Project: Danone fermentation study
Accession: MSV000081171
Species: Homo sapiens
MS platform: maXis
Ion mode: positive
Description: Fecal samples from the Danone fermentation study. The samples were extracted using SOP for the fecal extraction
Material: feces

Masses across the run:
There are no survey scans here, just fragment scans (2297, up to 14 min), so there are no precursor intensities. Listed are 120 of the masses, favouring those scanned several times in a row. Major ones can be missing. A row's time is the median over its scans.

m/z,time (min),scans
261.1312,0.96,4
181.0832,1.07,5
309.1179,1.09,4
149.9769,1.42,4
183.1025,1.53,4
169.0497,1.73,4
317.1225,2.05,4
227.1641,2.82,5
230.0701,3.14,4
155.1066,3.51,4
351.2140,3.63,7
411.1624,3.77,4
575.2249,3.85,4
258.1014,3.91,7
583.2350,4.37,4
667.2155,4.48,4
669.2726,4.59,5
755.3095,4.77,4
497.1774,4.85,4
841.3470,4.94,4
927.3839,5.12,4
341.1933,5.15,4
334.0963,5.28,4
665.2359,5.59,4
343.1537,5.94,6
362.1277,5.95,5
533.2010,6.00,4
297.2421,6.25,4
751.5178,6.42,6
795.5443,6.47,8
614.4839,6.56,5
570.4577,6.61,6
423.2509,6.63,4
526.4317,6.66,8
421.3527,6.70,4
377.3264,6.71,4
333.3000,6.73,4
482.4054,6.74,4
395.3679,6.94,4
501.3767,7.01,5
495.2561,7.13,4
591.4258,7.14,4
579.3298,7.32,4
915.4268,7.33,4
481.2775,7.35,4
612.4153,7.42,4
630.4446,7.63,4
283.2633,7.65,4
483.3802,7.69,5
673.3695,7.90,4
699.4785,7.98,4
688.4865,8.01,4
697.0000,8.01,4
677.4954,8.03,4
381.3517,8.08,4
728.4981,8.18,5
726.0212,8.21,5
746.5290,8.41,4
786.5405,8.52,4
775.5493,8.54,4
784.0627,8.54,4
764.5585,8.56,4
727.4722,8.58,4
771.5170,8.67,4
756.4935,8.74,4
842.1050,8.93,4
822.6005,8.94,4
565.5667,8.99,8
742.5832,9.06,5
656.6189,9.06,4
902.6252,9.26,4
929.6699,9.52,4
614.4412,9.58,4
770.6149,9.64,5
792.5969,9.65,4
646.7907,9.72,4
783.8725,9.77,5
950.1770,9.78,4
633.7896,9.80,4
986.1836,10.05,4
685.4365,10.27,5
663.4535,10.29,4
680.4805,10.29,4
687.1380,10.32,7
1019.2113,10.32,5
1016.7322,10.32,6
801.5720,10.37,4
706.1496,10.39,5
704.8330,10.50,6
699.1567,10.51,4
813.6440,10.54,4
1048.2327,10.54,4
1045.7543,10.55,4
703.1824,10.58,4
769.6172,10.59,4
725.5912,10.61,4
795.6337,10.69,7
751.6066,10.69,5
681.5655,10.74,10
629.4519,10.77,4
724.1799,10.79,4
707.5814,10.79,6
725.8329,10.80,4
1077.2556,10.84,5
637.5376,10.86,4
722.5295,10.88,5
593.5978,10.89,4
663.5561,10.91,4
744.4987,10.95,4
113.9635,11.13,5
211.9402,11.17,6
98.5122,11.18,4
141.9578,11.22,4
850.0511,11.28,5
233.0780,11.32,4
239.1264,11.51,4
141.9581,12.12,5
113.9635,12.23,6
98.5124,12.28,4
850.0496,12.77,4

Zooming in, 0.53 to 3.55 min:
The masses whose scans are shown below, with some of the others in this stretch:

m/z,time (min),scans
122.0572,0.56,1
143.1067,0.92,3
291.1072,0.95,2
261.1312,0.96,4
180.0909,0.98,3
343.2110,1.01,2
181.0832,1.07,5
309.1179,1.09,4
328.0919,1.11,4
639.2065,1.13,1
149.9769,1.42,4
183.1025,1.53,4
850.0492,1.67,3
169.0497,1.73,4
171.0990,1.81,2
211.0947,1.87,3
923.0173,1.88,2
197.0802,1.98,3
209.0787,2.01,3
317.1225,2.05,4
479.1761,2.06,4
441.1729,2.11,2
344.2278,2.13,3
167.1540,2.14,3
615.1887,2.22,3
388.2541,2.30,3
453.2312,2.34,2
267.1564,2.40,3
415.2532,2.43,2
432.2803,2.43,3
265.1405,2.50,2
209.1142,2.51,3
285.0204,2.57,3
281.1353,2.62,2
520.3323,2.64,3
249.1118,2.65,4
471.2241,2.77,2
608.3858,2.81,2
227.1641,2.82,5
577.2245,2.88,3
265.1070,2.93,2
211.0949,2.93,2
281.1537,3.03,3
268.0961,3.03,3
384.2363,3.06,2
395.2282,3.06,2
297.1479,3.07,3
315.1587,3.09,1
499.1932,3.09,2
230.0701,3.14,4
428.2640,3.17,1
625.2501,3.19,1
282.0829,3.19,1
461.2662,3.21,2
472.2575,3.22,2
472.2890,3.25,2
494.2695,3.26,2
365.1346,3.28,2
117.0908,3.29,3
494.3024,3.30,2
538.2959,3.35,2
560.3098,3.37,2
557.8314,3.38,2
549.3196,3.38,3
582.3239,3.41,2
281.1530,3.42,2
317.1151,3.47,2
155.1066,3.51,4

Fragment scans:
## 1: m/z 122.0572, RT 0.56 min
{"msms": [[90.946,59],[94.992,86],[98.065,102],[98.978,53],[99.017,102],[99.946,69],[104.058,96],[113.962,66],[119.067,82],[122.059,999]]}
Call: Ion formula probably C5H9NNaO+. Another ion of the same compound would help confirm this.

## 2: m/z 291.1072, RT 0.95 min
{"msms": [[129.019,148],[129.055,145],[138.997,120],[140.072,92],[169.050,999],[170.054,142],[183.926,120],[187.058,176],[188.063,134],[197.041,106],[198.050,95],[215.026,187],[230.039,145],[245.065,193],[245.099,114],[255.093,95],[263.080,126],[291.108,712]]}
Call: Ion formula probably C12H19O8+.

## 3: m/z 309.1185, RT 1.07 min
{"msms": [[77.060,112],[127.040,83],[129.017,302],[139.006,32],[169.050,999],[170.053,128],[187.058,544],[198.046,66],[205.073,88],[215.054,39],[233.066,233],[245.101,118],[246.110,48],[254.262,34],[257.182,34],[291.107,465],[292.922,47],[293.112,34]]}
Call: C12H21O9+; most likely C12H20O9 as [M+H]+. No structure assigned. (p = 0.97). Class: Carboxylic acids and derivatives.
Fragment ions:
77.060 C3H9O2+
129.017 C5H5O4+
169.050 C8H9O4+
233.066 C9H13O7+
245.101 C11H17O6+
291.107 C12H19O8+

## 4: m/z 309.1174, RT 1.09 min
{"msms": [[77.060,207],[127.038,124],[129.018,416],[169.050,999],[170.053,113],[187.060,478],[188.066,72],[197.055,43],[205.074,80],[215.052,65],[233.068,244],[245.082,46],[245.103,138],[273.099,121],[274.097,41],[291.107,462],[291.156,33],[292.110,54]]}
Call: C12H21O9+; most likely C12H20O9 as [M+H]+. No structure assigned. (p = 0.98). Class: Carboxylic acids and derivatives.
Fragment ions:
77.060 C3H9O2+
127.038 C6H7O3+
129.018 C5H5O4+
169.050 C8H9O4+
187.060 C8H11O5+
291.107 C12H19O8+

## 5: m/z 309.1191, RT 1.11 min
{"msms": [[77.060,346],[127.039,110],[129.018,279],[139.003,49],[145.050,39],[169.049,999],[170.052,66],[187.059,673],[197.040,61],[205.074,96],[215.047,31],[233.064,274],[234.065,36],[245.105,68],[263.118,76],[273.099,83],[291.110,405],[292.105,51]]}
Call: C12H21O9+; most likely C12H20O9 as [M+H]+. No structure assigned. (p = 0.98). Class: Carboxylic acids and derivatives.
Fragment ions:
77.060 C3H9O2+
127.039 C6H7O3+
129.018 C5H5O4+
169.049 C8H9O4+
187.059 C8H11O5+
233.064 C9H13O7+

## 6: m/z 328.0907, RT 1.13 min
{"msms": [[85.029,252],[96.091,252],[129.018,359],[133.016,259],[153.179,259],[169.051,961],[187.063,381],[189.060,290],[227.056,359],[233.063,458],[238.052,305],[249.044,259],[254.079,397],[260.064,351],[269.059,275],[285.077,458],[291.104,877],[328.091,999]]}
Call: By mass alone: 85.029 C4H5O2+.

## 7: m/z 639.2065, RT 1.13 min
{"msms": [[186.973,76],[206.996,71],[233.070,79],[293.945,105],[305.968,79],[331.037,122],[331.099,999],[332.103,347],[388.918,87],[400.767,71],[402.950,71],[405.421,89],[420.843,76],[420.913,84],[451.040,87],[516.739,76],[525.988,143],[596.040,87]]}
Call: C24H40NaO18+; most likely C12H20O9 as [2M+Na]+. No structure assigned. Another ion of the same compound would help confirm this. (p = 0.81).
Fragment ions:
331.099 C12H20NaO9+

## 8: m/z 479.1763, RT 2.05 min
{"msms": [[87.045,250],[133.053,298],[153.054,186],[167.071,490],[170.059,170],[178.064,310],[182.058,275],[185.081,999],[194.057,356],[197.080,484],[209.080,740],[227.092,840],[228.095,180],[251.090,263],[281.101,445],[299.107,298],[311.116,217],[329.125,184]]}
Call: [M+H]+ of C20H30O13. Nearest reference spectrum Kelampayoside A, COc1cc(OC2OC(COC3OCC(O)(CO)C3O)C(O)C(O)C2O)cc(OC)c1OC; the fit is partial, so an isomer is as likely. Alternative with the same formula: 2-[(3,4,5-trihydroxyoxan-2-yl)oxymethyl]-6-(3,4,5-trimethoxyphenoxy)oxane-3,4,5-triol (COc1cc(OC2OC(COC3OCC(O)C(O)C3O)C(O)C(O)C2O)cc(OC)c1OC). Class: Organic oxygen compounds / Organooxygen compounds.
Fragment ions:
153.054 C8H9O3+
167.071 C9H11O3+
185.081 C9H13O4+
194.057 C10H10O4+•
197.080 C10H13O4+
209.080 C11H13O4+
227.092 C11H15O5+
251.090 C13H15O5+
281.101 C14H17O6+

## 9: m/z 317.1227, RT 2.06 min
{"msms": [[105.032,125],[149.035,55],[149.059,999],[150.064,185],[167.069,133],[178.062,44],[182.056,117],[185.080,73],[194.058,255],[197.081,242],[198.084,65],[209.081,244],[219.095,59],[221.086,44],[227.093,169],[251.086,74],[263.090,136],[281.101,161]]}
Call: Ion formula C14H21O8+; adduct and structure open. May be an in-source fragment. (p = 0.98).
Fragment ions:
149.059 C9H9O2+
167.069 C9H11O3+
182.056 C9H10O4+•
185.080 C9H13O4+
194.058 C10H10O4+•
197.081 C10H13O4+
209.081 C11H13O4+
263.090 C14H15O5+
281.101 C14H17O6+

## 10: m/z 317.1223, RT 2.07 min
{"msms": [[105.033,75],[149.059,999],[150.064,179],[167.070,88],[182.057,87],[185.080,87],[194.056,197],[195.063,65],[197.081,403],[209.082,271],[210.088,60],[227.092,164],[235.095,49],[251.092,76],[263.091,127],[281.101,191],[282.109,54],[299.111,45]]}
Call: Ion formula C14H21O8+; adduct and structure open. May be an in-source fragment. (p = 0.98).
Fragment ions:
105.033 C7H5O+
149.059 C9H9O2+
167.070 C9H11O3+
185.080 C9H13O4+
194.056 C10H10O4+•
197.081 C10H13O4+
235.095 C13H15O4+
251.092 C13H15O5+
263.091 C14H15O5+
281.101 C14H17O6+
299.111 C14H19O7+

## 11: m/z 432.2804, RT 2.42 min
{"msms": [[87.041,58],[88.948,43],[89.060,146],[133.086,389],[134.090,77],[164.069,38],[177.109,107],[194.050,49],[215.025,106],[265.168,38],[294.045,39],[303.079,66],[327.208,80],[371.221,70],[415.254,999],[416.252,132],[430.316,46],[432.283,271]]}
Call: Ion formula C18H42NO10+; adduct and structure open. Another ion of the same compound would help confirm this. (p = 0.94).
Fragment ions:
89.060 C4H9O2+
133.086 C6H13O3+
415.254 C18H39O10+
432.283 C18H42NO10+ (precursor)

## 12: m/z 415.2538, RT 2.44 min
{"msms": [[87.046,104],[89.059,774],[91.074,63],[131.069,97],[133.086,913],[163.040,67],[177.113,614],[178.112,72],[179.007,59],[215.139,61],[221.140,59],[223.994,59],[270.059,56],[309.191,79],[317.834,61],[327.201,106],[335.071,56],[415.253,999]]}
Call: Likely Nonaethylene glycol, OCCOCCOCCOCCOCCOCCOCCOCCOCCO (C18H38O10, [M+H]+). (p = 0.90). Class: Organooxygen compounds. A better scan would help confirm this.
Chance of each structure for C18H38O10 [M+H]+:
90% Nonaethylene glycol, OCCOCCOCCOCCOCCOCCOCCOCCOCCO
10% other
Fragment ions:
89.059 C4H9O2+ (piece *CCOCCO)
133.086 C6H13O3+ (piece *CCOCCOCCO)
309.191 C14H29O7+ (piece *CCOCCOCCOCCOCCOCCOCCO)
327.201 C14H31O8+ (piece *OCCOCCOCCOCCOCCOCCOCCO)
415.253 C18H39O10+ (precursor)

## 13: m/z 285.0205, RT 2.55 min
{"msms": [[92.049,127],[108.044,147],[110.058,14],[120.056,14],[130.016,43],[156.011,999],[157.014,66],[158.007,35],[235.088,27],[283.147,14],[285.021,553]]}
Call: Putatively Sulfachloropyridazine (C10H9ClN4O2S, [M+H]+): Nc1ccc(S(=O)(=O)Nc2ccc(Cl)nn2)cc1 Could also be Sulfaclozine (Nc1ccc(S(=O)(=O)Nc2cncc(Cl)n2)cc1). Class: Benzenoids / Benzene and substituted derivatives.
Fragment ions:
92.049 C6H6N+
108.044 C6H6NO+
130.016 C4H5ClN3+
156.011 C6H6NO2S+
285.021 C10H10ClN4O2S+ (precursor)

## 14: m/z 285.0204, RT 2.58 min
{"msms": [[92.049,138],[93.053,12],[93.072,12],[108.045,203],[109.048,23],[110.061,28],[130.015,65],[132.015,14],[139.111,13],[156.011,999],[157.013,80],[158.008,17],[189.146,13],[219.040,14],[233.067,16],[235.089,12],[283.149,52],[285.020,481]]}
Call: [M+H]+ of C10H9ClN4O2S: Sulfachloropyridazine, Nc1ccc(S(=O)(=O)Nc2ccc(Cl)nn2)cc1. (p = 0.91). Class: Benzene and substituted derivatives.
Chance of each structure for C10H9ClN4O2S [M+H]+:
91% Sulfachloropyridazine, Nc1ccc(S(=O)(=O)Nc2ccc(Cl)nn2)cc1
4% Sulfaclozine, Nc1ccc(S(=O)(=O)Nc2cncc(Cl)n2)cc1
5% other
Fragment ions:
92.049 C6H6N+ (piece *c1ccc(N)cc1)
108.045 C6H6NO+
130.015 C4H5ClN3+ (piece *Nc1ccc(Cl)nn1)
156.011 C6H6NO2S+ (piece *S(=O)(=O)c1ccc(N)cc1)
285.020 C10H10ClN4O2S+ (precursor)

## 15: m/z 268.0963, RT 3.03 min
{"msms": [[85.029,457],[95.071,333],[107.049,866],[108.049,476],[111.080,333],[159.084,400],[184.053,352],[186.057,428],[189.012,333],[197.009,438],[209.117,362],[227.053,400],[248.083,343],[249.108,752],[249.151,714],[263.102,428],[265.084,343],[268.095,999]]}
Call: Ion formula probably C16H14NO3+. A better scan would help confirm this.

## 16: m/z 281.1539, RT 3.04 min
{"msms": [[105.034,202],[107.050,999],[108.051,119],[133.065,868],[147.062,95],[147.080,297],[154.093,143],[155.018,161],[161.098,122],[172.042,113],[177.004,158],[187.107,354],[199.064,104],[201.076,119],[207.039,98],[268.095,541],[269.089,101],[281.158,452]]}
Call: Ion formula C19H21O2+; adduct and structure open. A better scan would help confirm this.

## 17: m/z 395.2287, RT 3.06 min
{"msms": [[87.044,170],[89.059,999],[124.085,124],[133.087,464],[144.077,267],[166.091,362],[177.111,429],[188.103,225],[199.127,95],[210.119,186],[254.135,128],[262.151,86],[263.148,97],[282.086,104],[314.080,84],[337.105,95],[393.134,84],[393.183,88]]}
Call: By mass alone: 89.059 C4H9O2+, 87.044 C4H7O2+.

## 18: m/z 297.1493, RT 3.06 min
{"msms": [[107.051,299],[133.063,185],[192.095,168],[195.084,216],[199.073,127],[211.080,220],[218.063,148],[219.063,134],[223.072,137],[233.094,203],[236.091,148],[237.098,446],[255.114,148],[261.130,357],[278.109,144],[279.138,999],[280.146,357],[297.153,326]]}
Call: Ion formula probably C19H21O3+.

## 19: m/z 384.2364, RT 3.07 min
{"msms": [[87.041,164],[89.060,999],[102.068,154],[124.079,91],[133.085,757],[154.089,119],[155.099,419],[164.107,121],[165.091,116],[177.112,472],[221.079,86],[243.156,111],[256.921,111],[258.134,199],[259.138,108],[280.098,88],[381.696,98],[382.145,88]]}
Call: Ion formula probably C20H34NO6+. A better scan would help confirm this. (p = 0.84).
Fragment ions:
89.060 C4H9O2+
133.085 C6H13O3+
164.107 C10H14NO+
165.091 C10H13O2+
177.112 C8H17O4+

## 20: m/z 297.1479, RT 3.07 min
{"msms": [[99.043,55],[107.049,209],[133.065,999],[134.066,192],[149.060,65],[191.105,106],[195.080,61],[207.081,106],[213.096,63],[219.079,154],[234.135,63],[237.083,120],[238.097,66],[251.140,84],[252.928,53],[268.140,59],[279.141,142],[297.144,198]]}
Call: Ion formula C19H21O3+; adduct and structure open. (p = 0.96).
Fragment ions:
107.049 C7H7O+
133.065 C9H9O+
149.060 C9H9O2+
191.105 C12H15O2+
195.080 C14H11O+
219.079 C16H11O+

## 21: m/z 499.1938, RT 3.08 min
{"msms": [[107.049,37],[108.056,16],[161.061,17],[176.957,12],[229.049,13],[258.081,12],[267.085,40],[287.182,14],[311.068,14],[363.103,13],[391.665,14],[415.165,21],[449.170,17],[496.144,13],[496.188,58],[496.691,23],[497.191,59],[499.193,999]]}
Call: Ion formula probably C25H32NaO9+. Another ion of the same compound would help confirm this.

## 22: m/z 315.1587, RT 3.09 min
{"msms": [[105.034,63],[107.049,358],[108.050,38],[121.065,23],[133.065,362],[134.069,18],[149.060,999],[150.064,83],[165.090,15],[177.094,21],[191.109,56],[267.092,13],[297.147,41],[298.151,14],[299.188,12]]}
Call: [M+H]+ of C19H22O4; probably Platyphyllonol, O=C(CCc1ccc(O)cc1)CC(O)CCc1ccc(O)cc1 or a near isomer. (p = 0.84). Class: Diarylheptanoids.
Chance of each structure for C19H22O4 [M+H]+:
36% Platyphyllonol, O=C(CCc1ccc(O)cc1)CC(O)CCc1ccc(O)cc1
64% other
Fragment ions:
105.034 C7H5O+
107.049 C7H7O+
133.065 C9H9O+
149.060 C9H9O2+
297.147 C19H21O3+

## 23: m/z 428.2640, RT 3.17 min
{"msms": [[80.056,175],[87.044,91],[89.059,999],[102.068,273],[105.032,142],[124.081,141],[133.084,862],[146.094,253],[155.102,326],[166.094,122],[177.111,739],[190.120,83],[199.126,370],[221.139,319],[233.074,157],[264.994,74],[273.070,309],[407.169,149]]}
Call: Ion formula probably C22H38NO7+.

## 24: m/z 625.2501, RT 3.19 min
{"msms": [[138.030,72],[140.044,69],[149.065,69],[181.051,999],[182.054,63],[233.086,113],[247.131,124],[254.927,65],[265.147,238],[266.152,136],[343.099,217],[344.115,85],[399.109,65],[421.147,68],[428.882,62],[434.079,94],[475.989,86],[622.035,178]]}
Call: Ion formula probably C30H41O14+. A better scan would help confirm this. Much of the strong signal is not assigned to this ion.

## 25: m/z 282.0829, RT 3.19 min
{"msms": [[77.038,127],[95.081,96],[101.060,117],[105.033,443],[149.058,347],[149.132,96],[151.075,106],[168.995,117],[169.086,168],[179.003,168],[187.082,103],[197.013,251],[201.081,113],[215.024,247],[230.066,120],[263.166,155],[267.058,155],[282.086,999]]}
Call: By mass alone: 101.060 C5H9O2+, 77.038 C6H5+.

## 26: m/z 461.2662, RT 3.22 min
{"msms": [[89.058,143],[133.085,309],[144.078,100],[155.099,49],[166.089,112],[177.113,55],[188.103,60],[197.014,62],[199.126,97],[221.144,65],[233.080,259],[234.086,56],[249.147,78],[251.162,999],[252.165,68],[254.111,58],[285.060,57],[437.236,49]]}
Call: Ion formula probably C25H37N2O6+. A better scan would help confirm this.

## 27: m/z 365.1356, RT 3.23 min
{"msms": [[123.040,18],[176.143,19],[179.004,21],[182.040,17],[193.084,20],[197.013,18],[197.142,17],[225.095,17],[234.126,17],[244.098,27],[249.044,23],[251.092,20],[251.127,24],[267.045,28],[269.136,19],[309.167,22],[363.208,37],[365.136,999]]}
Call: Ion formula probably C20H22NaO5+. A better scan would help confirm this.

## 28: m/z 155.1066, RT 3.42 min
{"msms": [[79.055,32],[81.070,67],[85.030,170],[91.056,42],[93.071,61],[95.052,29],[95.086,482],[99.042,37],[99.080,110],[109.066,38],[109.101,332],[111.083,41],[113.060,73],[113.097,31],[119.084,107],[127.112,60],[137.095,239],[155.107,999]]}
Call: C9H15O2+; most likely C9H14O2 as [M+H]+. No structure assigned. (p = 0.91).
Chance of each structure for C9H14O2 [M+H]+:
14% 5-pent-1-enyloxolan-2-one, CCCC=CC1CCC(=O)O1
4% 5-(3-methylbut-1-enyl)oxolan-2-one, CC(C)C=CC1CCC(=O)O1
82% other
Fragment ions:
79.055 C6H7+
81.070 C6H9+
95.086 C7H11+
99.080 C6H11O+
109.101 C8H13+
113.060 C6H9O2+
119.084 C9H11+
127.112 C8H15O+
137.095 C9H13O+
155.107 C9H15O2+ (precursor)

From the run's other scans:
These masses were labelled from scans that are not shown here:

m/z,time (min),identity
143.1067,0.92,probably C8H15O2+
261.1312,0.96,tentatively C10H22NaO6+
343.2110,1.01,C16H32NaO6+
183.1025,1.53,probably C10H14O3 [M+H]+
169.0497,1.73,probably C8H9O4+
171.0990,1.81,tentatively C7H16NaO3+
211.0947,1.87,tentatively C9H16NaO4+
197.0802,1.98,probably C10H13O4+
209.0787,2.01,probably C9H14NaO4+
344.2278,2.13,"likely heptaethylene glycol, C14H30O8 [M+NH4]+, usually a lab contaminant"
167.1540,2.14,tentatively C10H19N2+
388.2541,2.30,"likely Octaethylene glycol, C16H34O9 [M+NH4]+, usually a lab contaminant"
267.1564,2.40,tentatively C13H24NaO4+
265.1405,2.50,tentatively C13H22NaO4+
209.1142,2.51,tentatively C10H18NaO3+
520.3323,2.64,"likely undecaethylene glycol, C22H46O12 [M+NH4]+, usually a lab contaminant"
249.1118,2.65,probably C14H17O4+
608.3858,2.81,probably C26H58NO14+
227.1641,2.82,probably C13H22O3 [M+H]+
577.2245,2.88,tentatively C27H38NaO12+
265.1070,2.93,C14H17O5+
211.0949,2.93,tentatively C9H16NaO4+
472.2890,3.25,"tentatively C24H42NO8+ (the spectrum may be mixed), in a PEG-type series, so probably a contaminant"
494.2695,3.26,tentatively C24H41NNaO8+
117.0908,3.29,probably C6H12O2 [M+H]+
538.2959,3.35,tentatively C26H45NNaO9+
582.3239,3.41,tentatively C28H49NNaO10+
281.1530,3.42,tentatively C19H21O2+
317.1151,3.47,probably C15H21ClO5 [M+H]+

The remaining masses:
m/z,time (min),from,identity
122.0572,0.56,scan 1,tentatively C5H9NNaO+
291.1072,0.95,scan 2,tentatively C12H19O8+
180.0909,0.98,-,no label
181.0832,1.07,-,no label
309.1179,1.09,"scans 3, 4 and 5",probably C12H20O9 [M+H]+
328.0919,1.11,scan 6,no label
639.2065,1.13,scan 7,probably C12H20O9 [2M+Na]+
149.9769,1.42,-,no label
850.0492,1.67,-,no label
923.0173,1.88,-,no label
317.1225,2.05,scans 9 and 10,C14H21O8+
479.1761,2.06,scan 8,"tentatively Kelampayoside A or an isomer, C20H30O13 [M+H]+"
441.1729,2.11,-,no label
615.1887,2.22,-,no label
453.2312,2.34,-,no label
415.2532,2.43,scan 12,"likely Nonaethylene glycol, C18H38O10 [M+H]+, usually a lab contaminant"
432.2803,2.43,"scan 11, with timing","probably [M+NH4]+ of the molecule that gives 415.2532 (likely Nonaethylene glycol), usually a lab contaminant"
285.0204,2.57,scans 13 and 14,"putatively Sulfachloropyridazine or an isomer, C10H9ClN4O2S [M+H]+, often an added standard"
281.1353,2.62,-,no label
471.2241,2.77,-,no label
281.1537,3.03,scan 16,probably C19H21O2+
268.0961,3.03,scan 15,tentatively C16H14NO3+
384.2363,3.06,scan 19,tentatively C20H34NO6+
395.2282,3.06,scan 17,no label
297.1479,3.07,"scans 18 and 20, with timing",probably [M+H-H2O]+ of the molecule that gives 315.1587 (likely Platyphyllonol or an isomer)
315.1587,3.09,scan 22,"likely Platyphyllonol or an isomer, C19H22O4 [M+H]+"
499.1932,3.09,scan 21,tentatively C25H32NaO9+
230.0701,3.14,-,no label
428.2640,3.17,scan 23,"tentatively C22H38NO7+, in a PEG-type series, so probably a contaminant"
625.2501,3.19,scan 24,tentatively C30H41O14+ (the spectrum may be mixed)
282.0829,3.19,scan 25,no label
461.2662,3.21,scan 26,tentatively C25H37N2O6+
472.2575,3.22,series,"likely an ethoxylated polymer, in a series 44.026 Da apart in neutral mass"
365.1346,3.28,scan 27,tentatively C20H22NaO5+
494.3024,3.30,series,"likely an ethoxylated polymer, in a series 44.026 Da apart in neutral mass"
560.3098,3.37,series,"likely an ethoxylated polymer, in a series 44.026 Da apart in neutral mass"
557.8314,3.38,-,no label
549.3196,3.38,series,"likely an ethoxylated polymer, in a series 44.026 Da apart in neutral mass"
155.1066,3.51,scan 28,probably C9H14O2 [M+H]+

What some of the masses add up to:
- At 2.43 min, 2 masses probably come from one molecule, likely Nonaethylene glycol (C18H38O10), usually a lab contaminant: 415.2532 [M+H]+ and 432.2803 [M+NH4]+.
- At 3.09 min, 2 masses probably come from one molecule, likely Platyphyllonol or an isomer (C19H22O4): 315.1587 [M+H]+ and 297.1479 [M+H-H2O]+.